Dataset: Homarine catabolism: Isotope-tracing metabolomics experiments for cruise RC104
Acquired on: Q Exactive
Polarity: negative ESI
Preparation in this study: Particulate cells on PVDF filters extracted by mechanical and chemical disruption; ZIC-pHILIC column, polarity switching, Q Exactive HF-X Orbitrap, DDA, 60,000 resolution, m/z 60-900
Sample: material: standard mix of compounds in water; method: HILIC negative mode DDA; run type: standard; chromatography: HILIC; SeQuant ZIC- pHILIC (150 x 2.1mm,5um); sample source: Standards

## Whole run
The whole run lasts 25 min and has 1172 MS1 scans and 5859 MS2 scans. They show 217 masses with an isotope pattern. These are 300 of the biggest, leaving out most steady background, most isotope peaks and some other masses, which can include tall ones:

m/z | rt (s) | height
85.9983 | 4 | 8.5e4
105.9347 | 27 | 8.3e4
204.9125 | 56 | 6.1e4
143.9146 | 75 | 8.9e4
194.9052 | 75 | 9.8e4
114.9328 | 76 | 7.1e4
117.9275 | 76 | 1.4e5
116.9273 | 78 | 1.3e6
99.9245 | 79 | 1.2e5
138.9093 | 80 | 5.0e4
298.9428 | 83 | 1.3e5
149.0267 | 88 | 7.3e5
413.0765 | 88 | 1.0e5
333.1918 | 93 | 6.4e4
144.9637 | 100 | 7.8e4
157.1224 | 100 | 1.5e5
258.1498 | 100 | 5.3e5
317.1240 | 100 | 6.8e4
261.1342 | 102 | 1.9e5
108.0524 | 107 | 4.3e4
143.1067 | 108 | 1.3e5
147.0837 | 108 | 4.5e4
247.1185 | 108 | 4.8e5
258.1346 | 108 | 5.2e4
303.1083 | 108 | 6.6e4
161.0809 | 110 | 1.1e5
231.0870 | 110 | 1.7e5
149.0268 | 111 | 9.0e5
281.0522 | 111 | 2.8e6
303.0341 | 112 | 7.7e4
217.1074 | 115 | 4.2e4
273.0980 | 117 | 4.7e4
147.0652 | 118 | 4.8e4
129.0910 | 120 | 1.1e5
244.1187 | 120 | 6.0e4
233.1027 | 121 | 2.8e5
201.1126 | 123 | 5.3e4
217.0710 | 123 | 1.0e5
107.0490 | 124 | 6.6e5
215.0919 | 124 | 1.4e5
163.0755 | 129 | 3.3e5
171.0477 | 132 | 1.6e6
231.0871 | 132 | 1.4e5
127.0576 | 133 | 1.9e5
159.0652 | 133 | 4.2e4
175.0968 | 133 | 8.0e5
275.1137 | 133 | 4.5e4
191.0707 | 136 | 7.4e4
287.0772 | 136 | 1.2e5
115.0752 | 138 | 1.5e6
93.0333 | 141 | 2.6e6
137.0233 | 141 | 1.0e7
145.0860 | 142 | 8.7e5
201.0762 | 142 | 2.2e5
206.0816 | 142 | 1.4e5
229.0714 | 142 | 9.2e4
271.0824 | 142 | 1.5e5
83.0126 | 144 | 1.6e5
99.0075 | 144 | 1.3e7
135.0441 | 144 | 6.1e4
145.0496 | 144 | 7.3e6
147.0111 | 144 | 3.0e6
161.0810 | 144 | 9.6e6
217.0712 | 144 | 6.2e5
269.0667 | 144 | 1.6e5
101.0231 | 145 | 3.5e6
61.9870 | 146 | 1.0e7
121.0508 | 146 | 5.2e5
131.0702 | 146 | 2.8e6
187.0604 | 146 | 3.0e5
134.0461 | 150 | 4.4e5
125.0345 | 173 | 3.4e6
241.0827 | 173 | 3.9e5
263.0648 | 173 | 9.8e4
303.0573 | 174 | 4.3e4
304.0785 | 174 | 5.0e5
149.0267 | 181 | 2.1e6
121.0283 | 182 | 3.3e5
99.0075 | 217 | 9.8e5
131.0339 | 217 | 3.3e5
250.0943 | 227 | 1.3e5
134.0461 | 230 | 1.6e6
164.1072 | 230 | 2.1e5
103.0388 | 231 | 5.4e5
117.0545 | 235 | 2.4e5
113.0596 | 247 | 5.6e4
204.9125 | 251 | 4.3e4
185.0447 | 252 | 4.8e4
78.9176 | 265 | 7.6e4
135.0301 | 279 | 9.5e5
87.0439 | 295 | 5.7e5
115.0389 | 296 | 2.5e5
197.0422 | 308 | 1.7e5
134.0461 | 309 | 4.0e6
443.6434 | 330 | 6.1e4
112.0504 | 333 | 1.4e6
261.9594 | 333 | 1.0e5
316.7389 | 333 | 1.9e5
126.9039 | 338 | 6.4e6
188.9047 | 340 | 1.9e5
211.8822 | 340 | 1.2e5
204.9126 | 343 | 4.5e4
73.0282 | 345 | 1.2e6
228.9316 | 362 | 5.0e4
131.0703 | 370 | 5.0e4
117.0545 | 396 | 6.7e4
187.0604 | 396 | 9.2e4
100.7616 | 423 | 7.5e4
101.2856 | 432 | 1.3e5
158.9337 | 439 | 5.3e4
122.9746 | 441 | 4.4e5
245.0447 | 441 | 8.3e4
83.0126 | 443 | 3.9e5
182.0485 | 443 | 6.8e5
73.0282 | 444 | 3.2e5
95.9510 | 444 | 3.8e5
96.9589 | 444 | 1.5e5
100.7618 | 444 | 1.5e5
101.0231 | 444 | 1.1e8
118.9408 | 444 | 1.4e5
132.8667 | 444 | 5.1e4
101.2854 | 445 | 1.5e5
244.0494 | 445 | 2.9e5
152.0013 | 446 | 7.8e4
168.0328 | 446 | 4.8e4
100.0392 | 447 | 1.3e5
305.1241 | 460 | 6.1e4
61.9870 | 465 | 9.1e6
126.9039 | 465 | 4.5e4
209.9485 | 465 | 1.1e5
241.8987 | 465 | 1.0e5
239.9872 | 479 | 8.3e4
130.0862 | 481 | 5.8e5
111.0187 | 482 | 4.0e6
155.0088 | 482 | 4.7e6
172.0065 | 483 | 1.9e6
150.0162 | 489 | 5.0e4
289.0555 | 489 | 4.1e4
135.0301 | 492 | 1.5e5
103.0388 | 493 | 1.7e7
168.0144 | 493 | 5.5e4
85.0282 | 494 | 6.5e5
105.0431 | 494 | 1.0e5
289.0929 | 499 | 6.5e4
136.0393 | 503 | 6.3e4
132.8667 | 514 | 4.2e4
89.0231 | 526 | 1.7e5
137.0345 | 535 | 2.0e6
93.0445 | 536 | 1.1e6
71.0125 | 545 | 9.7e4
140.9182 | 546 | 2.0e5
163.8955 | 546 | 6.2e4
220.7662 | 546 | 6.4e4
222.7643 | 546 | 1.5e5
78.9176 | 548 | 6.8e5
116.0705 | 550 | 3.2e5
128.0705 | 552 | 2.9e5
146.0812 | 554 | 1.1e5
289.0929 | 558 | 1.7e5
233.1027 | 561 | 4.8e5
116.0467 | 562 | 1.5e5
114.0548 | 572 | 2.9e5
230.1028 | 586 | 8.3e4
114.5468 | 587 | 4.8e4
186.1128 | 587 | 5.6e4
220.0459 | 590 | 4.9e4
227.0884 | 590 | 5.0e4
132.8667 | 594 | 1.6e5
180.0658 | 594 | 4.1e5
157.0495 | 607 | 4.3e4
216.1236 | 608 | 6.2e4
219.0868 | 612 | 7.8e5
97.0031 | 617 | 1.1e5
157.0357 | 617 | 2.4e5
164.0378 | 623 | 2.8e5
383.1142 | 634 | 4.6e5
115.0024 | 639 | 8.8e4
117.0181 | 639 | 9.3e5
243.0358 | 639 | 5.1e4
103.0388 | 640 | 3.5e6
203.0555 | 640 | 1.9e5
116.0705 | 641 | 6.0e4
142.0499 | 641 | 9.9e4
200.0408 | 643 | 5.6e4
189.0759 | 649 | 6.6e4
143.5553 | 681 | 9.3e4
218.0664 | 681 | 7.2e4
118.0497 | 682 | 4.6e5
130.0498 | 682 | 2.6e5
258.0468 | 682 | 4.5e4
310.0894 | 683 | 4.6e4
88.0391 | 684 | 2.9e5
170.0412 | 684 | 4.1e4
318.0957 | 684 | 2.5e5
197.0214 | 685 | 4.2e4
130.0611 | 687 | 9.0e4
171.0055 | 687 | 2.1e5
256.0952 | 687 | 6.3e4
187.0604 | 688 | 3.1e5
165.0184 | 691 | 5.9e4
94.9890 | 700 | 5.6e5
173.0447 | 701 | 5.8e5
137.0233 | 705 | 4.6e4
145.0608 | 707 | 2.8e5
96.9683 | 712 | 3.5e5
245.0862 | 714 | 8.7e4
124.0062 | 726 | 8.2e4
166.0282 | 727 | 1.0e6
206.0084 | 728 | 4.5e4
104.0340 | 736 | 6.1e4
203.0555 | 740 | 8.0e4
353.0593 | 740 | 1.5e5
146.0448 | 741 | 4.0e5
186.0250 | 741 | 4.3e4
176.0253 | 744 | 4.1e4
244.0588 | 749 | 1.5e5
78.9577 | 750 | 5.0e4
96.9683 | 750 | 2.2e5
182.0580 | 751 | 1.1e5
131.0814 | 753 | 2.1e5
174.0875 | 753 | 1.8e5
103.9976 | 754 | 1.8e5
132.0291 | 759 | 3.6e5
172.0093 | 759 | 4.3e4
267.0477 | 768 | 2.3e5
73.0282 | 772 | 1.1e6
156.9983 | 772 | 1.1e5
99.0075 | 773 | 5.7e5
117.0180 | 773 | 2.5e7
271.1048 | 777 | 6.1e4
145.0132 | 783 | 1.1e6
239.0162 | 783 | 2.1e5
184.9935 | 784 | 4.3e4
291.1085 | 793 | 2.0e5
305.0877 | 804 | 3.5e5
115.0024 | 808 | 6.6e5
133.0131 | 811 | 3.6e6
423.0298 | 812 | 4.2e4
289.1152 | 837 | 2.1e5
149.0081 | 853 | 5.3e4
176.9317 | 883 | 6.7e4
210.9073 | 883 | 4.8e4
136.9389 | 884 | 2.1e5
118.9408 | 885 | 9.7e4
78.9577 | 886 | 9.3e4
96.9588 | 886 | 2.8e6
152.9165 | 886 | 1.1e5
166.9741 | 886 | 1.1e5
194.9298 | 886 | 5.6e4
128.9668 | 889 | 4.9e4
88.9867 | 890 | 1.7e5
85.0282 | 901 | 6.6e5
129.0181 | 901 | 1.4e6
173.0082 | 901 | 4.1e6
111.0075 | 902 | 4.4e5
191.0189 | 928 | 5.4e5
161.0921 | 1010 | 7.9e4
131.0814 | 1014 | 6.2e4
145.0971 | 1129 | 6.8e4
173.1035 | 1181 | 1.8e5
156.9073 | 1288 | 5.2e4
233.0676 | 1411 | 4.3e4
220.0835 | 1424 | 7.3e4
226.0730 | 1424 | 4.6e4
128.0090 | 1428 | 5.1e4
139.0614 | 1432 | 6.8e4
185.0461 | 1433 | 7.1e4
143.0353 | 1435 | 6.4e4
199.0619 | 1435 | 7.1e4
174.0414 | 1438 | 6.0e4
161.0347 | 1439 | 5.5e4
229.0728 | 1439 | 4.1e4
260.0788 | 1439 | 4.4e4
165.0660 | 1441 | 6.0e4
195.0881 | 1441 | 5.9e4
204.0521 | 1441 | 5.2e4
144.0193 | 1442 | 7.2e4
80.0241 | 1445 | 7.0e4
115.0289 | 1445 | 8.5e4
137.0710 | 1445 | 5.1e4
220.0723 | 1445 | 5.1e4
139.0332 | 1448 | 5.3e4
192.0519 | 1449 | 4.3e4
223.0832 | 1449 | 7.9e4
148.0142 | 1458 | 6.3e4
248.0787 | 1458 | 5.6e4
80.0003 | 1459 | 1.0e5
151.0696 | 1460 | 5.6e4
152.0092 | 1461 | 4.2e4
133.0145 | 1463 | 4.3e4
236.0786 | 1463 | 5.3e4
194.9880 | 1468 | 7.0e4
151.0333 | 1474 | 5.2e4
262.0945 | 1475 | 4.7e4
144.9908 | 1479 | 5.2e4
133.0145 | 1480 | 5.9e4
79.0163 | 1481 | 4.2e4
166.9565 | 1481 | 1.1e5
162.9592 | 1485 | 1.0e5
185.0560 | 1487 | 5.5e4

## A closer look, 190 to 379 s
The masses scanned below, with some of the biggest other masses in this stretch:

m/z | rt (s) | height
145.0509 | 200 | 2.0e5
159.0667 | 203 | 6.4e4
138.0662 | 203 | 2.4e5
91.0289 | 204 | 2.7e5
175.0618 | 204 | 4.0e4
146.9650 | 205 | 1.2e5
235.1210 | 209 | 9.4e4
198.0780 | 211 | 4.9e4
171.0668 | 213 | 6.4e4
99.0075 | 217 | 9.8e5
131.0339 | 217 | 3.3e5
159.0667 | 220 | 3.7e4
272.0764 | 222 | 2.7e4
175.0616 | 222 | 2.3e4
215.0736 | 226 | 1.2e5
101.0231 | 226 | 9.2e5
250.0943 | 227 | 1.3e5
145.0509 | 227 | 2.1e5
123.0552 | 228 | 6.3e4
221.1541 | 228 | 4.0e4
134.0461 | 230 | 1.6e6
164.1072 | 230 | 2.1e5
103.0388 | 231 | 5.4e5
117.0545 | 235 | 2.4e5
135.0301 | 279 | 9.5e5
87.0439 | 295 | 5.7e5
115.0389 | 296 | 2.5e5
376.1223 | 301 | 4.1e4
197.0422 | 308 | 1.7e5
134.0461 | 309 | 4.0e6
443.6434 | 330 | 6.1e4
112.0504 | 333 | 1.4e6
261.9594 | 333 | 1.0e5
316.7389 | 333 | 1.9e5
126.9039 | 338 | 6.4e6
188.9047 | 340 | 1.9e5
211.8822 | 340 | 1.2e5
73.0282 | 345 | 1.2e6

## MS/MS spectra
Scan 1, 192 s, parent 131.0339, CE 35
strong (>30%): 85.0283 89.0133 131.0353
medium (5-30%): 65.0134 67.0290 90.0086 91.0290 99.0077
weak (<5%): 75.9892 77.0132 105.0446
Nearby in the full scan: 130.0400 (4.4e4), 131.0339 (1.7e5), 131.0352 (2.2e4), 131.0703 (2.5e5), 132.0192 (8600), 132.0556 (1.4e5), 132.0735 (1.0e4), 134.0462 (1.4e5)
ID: Neutral losses: CH2O2 to 85.0283. Low-mass fragments fit 99.0077 C4H3O3-, 85.0283 C4H5O2-, 67.0290 C3H3N2-. No formula scored well. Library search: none. The spectrum may be mixed.

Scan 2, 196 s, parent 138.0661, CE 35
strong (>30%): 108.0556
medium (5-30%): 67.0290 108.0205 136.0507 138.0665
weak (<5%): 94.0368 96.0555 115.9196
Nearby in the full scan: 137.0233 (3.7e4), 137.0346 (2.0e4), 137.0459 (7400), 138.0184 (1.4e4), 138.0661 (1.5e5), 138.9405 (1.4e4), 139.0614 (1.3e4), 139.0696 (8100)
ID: C6H8N3O-; most likely C6H9N3O as [M-H]-. No structure assigned.
Chance of each structure for C6H9N3O [M-H]-: 4-Amino-5-hydroxymethyl-2-methylpyrimidine, Cc1ncc(CO)c(=N)[nH]1 (30%) | something else (70%)
Peak assignments: 138.0665 precursor | 108.0556 C5H6N3- loss of CH2O | 108.0205 C4H2N3O- loss of C2H6 | 96.0555 C4H6N3- loss of C2H2O | 67.0290 C3H3N2- loss of C3H5NO

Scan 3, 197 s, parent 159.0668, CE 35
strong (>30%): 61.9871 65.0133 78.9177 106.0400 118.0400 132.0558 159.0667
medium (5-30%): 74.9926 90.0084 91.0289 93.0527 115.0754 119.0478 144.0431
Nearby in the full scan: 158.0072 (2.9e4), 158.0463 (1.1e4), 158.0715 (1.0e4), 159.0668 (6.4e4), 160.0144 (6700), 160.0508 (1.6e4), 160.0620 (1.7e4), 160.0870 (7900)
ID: Ion formula C8H7N4-; adduct and structure open.
Peak assignments: 159.0667 precursor | 144.0431 C7H4N4-• | 132.0558 C7H6N3- loss of HCN | 119.0478 C6H5N3-• | 118.0400 C6H4N3- loss of C2H3N | 106.0400 C5H4N3- loss of C3H3N | 91.0289 C5H3N2- loss of C3H4N2 | 90.0084 C4N3- loss of C4H7N | 65.0133 C3HN2- loss of C5H6N2

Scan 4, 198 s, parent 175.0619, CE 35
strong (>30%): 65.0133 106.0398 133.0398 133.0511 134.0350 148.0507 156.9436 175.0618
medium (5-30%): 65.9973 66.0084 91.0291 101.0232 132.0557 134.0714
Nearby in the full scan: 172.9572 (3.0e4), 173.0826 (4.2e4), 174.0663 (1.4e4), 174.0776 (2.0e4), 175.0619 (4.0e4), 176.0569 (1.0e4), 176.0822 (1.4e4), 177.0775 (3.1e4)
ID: Ion formula C8H7N4O-; adduct and structure open.
Peak assignments: 175.0618 precursor | 148.0507 C7H6N3O- loss of HCN | 134.0350 C6H4N3O- loss of C2H3N | 133.0511 C6H5N4- loss of C2H2O | 133.0398 C7H5N2O- loss of CH2N2 | 132.0557 C7H6N3- loss of HNCO | 106.0398 C5H4N3- loss of C3H3NO | 91.0291 C5H3N2- loss of C3H4N2O | 65.9973 C3NO- | 65.0133 C3HN2-

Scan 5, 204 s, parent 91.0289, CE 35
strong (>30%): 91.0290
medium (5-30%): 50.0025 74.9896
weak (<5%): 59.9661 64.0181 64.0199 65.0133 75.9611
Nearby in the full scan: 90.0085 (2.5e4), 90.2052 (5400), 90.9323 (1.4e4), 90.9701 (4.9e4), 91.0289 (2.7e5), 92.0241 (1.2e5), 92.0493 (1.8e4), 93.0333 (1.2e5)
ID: Neutral losses: HCN to 64.0181. Low-mass fragments fit 64.0181 C4H2N-. No formula scored well. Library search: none.

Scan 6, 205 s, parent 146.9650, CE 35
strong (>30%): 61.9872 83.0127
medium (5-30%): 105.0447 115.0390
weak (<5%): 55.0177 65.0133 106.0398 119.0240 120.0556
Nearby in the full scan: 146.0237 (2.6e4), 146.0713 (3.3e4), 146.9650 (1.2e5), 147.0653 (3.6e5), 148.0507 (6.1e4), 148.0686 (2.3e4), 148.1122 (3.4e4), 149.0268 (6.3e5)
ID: No formula scored well. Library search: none. The spectrum may be mixed.

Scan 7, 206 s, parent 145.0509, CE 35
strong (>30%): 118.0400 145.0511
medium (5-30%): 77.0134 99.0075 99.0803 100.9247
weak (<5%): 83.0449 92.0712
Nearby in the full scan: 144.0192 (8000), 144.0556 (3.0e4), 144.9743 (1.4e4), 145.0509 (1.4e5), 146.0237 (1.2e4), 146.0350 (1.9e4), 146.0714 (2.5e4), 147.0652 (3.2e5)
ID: C7H5N4-; most likely C7H6N4 as [M-H]-. No structure assigned. This scan alone may not settle the call.
Peak assignments: 145.0511 precursor | 118.0400 C6H4N3- loss of HCN | 77.0134 C4HN2- loss of C3H4N2

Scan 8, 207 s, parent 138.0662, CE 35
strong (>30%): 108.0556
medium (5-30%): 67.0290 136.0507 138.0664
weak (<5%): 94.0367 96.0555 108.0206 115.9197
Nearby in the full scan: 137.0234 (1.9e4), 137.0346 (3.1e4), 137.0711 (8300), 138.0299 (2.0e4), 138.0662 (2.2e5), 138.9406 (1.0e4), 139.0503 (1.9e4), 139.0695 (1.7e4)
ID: C6H8N3O-; most likely C6H9N3O as [M-H]-. No structure assigned.
Chance of each structure for C6H9N3O [M-H]-: 4-Amino-5-hydroxymethyl-2-methylpyrimidine, Cc1ncc(CO)c(=N)[nH]1 (30%) | something else (70%)
Peak assignments: 138.0664 precursor | 108.0556 C5H6N3- loss of CH2O | 67.0290 C3H3N2- loss of C3H5NO

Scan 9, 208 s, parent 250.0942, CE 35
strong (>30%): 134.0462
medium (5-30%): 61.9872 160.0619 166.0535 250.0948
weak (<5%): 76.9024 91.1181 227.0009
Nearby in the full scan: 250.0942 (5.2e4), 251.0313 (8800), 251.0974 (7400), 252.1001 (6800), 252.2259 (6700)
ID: Ion formula C10H12N5O3-; adduct and structure open.
Peak assignments: 250.0948 precursor | 160.0619 C7H6N5- loss of C3H6O3 | 134.0462 C5H4N5-

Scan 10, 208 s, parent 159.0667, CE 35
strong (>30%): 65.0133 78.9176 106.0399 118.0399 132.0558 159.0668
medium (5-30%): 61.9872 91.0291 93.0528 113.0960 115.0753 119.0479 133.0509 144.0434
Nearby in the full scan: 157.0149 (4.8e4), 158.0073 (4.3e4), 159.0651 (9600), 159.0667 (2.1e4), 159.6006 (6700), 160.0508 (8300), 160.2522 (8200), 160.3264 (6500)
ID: Ion formula C8H7N4-; adduct and structure open.
Peak assignments: 159.0668 precursor | 144.0434 C7H4N4-• | 133.0509 C6H5N4- loss of C2H2 | 132.0558 C7H6N3- loss of HCN | 119.0479 C6H5N3-• | 118.0399 C6H4N3- loss of C2H3N | 106.0399 C5H4N3- loss of C3H3N | 91.0291 C5H3N2- loss of C3H4N2 | 65.0133 C3HN2- loss of C5H6N2

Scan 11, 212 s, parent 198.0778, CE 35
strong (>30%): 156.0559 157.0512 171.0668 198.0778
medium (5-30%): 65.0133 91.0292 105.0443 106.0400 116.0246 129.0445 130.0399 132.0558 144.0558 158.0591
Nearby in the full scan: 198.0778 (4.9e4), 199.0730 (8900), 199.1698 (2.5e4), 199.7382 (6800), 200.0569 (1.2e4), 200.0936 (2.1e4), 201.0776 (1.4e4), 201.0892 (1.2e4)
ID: Best ion formula, uncertain: C10H8N5-.
Peak assignments: 198.0778 precursor | 171.0668 C9H7N4- loss of HCN | 157.0512 C8H5N4- loss of C2H3N | 156.0559 C9H6N3- loss of CH2N2 | 144.0558 C8H6N3- loss of C2H2N2 | 132.0558 C7H6N3- loss of C3H2N2 | 130.0399 C7H4N3- loss of C3H4N2 | 129.0445 C8H5N2- loss of C2H3N3 | 106.0400 C5H4N3- loss of C5H4N2 | 105.0443 C6H5N2- loss of C4H3N3 | 91.0292 C5H3N2- | 65.0133 C3HN2-

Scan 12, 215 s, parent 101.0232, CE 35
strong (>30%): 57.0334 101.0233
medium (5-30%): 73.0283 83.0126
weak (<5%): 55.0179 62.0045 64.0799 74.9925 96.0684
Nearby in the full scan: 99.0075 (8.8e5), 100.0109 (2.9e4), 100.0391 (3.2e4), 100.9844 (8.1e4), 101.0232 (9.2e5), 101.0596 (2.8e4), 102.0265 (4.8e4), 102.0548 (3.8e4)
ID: Ion formula C4H5O3-; adduct and structure open.
Peak assignments: 101.0233 precursor | 83.0126 C4H3O2- loss of H2O | 73.0283 C3H5O2- loss of CO | 57.0334 C3H5O- loss of CO2 | 55.0179 C3H3O- loss of CH2O2

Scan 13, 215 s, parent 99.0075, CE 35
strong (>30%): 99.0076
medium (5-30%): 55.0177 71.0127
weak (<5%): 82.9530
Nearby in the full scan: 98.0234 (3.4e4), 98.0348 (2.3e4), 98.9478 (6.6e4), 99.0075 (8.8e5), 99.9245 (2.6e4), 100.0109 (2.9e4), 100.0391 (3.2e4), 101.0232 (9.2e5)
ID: C4H3O3-; most likely C4H4O3 as [M-H]-. No structure assigned.
Chance of each structure for C4H4O3 [M-H]-: Succinic anhydride, O=C1CCC(=O)O1 (30%) | 3-acetyloxiran-2-one, CC(=O)C1OC1=O (3%) | something else (67%)
Peak assignments: 99.0076 precursor | 71.0127 C3H3O2- loss of CO | 55.0177 C3H3O- loss of CO2

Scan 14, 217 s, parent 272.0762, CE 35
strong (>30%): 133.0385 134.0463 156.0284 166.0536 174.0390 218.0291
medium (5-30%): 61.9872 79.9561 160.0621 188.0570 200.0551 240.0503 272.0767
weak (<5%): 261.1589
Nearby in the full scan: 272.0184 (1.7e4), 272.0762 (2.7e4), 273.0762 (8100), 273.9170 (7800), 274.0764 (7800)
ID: Ion formula C10H11N5NaO3-; adduct and structure open. This ion alone may not settle the call.
Peak assignments: 272.0767 precursor | 200.0551 C9H6N5O- | 174.0390 C5H5N5NaO- loss of C5H6O2 | 160.0621 C7H6N5- | 156.0284 C5H3N5Na- | 134.0463 C5H4N5-

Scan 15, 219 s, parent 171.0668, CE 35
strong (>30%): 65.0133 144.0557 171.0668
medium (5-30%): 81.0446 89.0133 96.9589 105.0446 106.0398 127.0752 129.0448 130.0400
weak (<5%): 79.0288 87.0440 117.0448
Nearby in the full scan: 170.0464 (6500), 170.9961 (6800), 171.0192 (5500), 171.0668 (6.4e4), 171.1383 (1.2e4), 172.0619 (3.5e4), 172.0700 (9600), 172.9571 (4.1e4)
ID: Best ion formula, uncertain: C9H7N4-. This spectrum alone may not be enough to confirm it.
Peak assignments: 171.0668 precursor | 144.0557 C8H6N3- loss of HCN | 130.0400 C7H4N3- loss of C2H3N | 129.0448 C8H5N2- loss of CH2N2 | 117.0448 C7H5N2- loss of C2H2N2 | 106.0398 C5H4N3- loss of C4H3N | 105.0446 C6H5N2- loss of C3H2N2 | 79.0288 C4H3N2- loss of C5H4N2 | 65.0133 C3HN2-

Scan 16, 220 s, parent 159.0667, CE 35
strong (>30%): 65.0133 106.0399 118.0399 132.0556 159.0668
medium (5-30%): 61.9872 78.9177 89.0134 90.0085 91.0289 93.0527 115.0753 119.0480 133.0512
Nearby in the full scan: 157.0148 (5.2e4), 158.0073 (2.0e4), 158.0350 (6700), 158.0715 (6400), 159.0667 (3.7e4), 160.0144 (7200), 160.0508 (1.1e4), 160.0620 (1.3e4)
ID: Ion formula C8H7N4-; adduct and structure open.
Peak assignments: 159.0668 precursor | 133.0512 C6H5N4- loss of C2H2 | 132.0556 C7H6N3- loss of HCN | 119.0480 C6H5N3-• | 118.0399 C6H4N3- loss of C2H3N | 106.0399 C5H4N3- loss of C3H3N | 91.0289 C5H3N2- loss of C3H4N2 | 90.0085 C4N3- loss of C4H7N | 65.0133 C3HN2- loss of C5H6N2

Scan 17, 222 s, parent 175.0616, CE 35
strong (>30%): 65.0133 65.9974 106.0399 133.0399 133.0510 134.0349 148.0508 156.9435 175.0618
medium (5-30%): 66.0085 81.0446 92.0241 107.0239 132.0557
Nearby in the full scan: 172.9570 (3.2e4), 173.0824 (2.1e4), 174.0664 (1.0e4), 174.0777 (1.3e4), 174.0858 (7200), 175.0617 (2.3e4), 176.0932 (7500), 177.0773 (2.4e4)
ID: Ion formula C8H7N4O-; adduct and structure open.
Peak assignments: 175.0618 precursor | 148.0508 C7H6N3O- loss of HCN | 134.0349 C6H4N3O- loss of C2H3N | 133.0510 C6H5N4- loss of C2H2O | 133.0399 C7H5N2O- loss of CH2N2 | 132.0557 C7H6N3- loss of HNCO | 107.0239 C5H3N2O- loss of C3H4N2 | 106.0399 C5H4N3- loss of C3H3NO | 92.0241 C4H2N3- loss of C4H5NO | 81.0446 C4H5N2- loss of C4H2N2O | 65.9974 C3NO- | 65.0133 C3HN2-

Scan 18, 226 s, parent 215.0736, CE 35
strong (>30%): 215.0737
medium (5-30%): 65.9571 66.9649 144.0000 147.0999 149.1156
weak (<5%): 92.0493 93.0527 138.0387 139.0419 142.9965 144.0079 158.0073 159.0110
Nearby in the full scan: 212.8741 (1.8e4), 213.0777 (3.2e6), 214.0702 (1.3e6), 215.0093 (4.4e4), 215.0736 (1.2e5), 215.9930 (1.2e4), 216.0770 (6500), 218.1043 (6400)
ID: No formula scored well. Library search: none.

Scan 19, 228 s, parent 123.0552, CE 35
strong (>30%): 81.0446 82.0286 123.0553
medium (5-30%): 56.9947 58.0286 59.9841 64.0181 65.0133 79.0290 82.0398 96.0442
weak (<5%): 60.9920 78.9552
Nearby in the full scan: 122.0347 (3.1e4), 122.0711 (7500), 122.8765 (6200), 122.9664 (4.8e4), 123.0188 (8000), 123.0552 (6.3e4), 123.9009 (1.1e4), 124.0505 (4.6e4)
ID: Neutral losses: C2H2O to 81.0446. Low-mass fragments fit 82.0286 C4H4NO-, 81.0446 C4H5N2-, 79.0290 C4H3N2-. No formula scored well. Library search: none. The spectrum may be mixed.

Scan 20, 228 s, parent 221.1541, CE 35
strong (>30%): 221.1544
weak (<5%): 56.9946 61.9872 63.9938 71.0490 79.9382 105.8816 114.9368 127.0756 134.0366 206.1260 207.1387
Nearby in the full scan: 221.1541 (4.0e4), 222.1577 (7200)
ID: Best ion formula, uncertain: C14H21O2-. This scan alone may not settle the call.

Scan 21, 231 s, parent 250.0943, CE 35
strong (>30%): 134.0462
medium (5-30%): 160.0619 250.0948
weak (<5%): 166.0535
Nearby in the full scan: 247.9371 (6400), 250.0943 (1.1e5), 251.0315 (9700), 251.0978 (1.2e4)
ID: C10H12N5O3-; most likely C10H13N5O3 as [M-H]-. No structure assigned.
Peak assignments: 250.0948 precursor | 160.0619 C7H6N5- loss of C3H6O3 | 134.0462 C5H4N5-

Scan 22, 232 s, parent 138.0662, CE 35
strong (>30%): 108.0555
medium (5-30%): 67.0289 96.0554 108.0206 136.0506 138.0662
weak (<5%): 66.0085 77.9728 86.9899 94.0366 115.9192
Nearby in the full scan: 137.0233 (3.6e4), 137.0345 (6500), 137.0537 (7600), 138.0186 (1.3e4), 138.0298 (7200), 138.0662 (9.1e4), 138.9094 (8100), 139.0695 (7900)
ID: C6H8N3O-; most likely C6H9N3O as [M-H]-. No structure assigned.
Chance of each structure for C6H9N3O [M-H]-: 4-Amino-5-hydroxymethyl-2-methylpyrimidine, Cc1ncc(CO)c(=N)[nH]1 (30%) | something else (70%)
Peak assignments: 138.0662 precursor | 108.0555 C5H6N3- loss of CH2O | 96.0554 C4H6N3- loss of C2H2O | 67.0289 C3H3N2- loss of C3H5NO

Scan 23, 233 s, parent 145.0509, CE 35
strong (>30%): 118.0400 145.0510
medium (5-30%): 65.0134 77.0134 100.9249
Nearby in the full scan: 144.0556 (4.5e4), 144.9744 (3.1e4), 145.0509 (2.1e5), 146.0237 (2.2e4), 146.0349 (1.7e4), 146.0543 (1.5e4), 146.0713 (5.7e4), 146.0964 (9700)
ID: C7H5N4-; most likely C7H6N4 as [M-H]-. No structure assigned.
Peak assignments: 145.0510 precursor | 118.0400 C6H4N3- loss of HCN | 77.0134 C4HN2- loss of C3H4N2 | 65.0134 C3HN2- loss of C4H4N2

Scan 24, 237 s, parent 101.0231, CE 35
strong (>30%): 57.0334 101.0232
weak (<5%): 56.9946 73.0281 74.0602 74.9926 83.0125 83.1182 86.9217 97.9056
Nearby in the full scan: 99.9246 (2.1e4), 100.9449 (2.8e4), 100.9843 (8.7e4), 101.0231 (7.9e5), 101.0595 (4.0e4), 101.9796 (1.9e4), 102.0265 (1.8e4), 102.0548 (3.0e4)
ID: Ion formula C4H5O3-; adduct and structure open.
Peak assignments: 101.0232 precursor | 83.0125 C4H3O2- loss of H2O | 73.0281 C3H5O2- loss of CO | 57.0334 C3H5O- loss of CO2

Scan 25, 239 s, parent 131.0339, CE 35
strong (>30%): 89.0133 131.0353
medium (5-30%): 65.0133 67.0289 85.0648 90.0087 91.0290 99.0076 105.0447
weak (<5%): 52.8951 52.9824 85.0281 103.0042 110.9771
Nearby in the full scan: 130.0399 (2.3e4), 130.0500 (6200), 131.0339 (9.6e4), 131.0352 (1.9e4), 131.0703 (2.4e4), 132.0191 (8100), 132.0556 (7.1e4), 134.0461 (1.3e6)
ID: Possibly a dimer of the ion at 65.0133. Neutral losses: CH4O to 99.0076, CH2O2 to 85.0281. Low-mass fragments fit 99.0076 C4H3O3-, 67.0289 C3H3N2-. No formula scored well. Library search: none.

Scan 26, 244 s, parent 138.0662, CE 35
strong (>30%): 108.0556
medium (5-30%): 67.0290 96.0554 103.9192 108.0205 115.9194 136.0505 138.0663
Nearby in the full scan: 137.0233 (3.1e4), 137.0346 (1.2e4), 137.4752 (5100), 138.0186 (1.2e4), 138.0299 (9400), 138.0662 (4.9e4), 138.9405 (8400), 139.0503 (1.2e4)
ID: C6H8N3O-; most likely C6H9N3O as [M-H]-. No structure assigned.
Chance of each structure for C6H9N3O [M-H]-: 4-Amino-5-hydroxymethyl-2-methylpyrimidine, Cc1ncc(CO)c(=N)[nH]1 (30%) | something else (70%)
Peak assignments: 138.0663 precursor | 108.0556 C5H6N3- loss of CH2O | 96.0554 C4H6N3- loss of C2H2O | 67.0290 C3H3N2- loss of C3H5NO

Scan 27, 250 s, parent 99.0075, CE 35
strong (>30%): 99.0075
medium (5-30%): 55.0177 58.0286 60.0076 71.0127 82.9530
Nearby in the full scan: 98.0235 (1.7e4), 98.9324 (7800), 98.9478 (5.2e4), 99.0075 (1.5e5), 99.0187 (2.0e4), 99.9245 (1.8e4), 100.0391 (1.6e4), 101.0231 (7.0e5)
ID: Neutral losses: CO to 71.0127, CO2 to 55.0177. Low-mass fragments fit 71.0127 C3H3O2-, 55.0177 C3H3O-. No formula scored well. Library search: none.

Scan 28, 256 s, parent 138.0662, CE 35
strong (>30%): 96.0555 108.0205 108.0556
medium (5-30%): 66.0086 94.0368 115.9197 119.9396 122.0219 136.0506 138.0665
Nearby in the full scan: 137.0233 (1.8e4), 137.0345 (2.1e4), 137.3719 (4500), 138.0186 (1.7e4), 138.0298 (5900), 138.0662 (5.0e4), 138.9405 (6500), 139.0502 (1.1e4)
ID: C6H8N3O-; most likely C6H9N3O as [M-H]-. No structure assigned.
Chance of each structure for C6H9N3O [M-H]-: 4-Amino-5-hydroxymethyl-2-methylpyrimidine, Cc1ncc(CO)c(=N)[nH]1 (30%) | something else (70%)
Peak assignments: 138.0665 precursor | 108.0556 C5H6N3- loss of CH2O | 96.0555 C4H6N3- loss of C2H2O

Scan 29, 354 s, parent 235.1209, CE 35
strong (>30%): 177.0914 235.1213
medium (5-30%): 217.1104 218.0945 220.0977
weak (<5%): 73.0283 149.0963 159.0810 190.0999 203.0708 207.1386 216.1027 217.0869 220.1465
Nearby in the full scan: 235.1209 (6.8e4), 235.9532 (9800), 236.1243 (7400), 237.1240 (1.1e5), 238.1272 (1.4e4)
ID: Formula candidates: C10H20ClN2O2- 0.21. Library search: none.

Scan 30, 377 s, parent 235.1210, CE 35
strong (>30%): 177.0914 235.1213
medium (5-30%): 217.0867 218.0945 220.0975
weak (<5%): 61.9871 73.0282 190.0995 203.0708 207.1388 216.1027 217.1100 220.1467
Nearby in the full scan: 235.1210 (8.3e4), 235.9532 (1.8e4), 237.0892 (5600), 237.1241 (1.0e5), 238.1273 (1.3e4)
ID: Low-mass fragments fit 73.0282 C3H5O2-. Formula candidates: C9H20N2O3P- 0.09. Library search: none.

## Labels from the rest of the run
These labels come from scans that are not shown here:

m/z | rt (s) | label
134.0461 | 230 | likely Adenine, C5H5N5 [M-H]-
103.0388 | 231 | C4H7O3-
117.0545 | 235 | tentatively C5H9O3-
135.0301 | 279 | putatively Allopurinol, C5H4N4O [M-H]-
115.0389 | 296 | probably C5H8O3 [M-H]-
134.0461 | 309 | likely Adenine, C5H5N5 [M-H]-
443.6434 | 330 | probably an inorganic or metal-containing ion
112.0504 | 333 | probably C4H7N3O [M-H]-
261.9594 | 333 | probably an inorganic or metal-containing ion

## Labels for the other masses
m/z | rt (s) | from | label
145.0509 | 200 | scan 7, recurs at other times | probably C7H6N4 [M-H]- (perhaps background, or a peak's tail)
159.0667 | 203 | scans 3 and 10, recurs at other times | C8H7N4- (perhaps background, or a peak's tail)
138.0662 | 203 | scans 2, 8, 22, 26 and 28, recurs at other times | probably C6H9N3O [M-H]- (perhaps background, or a peak's tail)
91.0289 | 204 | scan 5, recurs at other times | no label (perhaps background, or a peak's tail)
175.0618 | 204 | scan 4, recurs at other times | C8H7N4O- (perhaps background, or a peak's tail)
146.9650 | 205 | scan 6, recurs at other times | no label (perhaps background, or a peak's tail)
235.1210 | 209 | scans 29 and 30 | no label
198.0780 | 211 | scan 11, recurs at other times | tentatively C10H8N5- (perhaps background, or a peak's tail)
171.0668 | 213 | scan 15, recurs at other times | tentatively C9H7N4- (perhaps background, or a peak's tail)
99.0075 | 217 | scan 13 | probably C4H4O3 [M-H]-
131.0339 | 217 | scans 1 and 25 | no label
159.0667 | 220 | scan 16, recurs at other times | C8H7N4- (perhaps background, or a peak's tail)
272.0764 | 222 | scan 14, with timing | probably [M+Na-2H]- of the molecule that gives 250.0943 (C10H13N5O3)
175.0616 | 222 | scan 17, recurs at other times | C8H7N4O- (perhaps background, or a peak's tail)
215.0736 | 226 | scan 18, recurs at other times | no label (perhaps background, or a peak's tail)
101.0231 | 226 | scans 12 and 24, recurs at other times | C4H5O3- (perhaps background, or a peak's tail)
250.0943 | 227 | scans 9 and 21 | probably C10H13N5O3 [M-H]-
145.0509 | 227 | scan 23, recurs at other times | probably C7H6N4 [M-H]- (perhaps background, or a peak's tail)
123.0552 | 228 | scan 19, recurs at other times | no label (perhaps background, or a peak's tail)
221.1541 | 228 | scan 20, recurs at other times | tentatively C14H21O2- (perhaps background, or a peak's tail)
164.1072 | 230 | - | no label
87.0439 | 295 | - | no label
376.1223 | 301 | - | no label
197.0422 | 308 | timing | probably [M+NO3]- of the molecule that gives 134.0461 (likely Adenine)
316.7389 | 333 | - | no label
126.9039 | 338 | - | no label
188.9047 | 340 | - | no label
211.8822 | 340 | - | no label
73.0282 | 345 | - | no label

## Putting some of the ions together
- At 227 s, 2 masses probably come from one molecule, C10H13N5O3: 250.0943 [M-H]- and 272.0764 [M+Na-2H]-.
- At 309 s, 2 masses probably come from one molecule, likely Adenine (C5H5N5): 134.0461 [M-H]- and 197.0422 [M+NO3]-.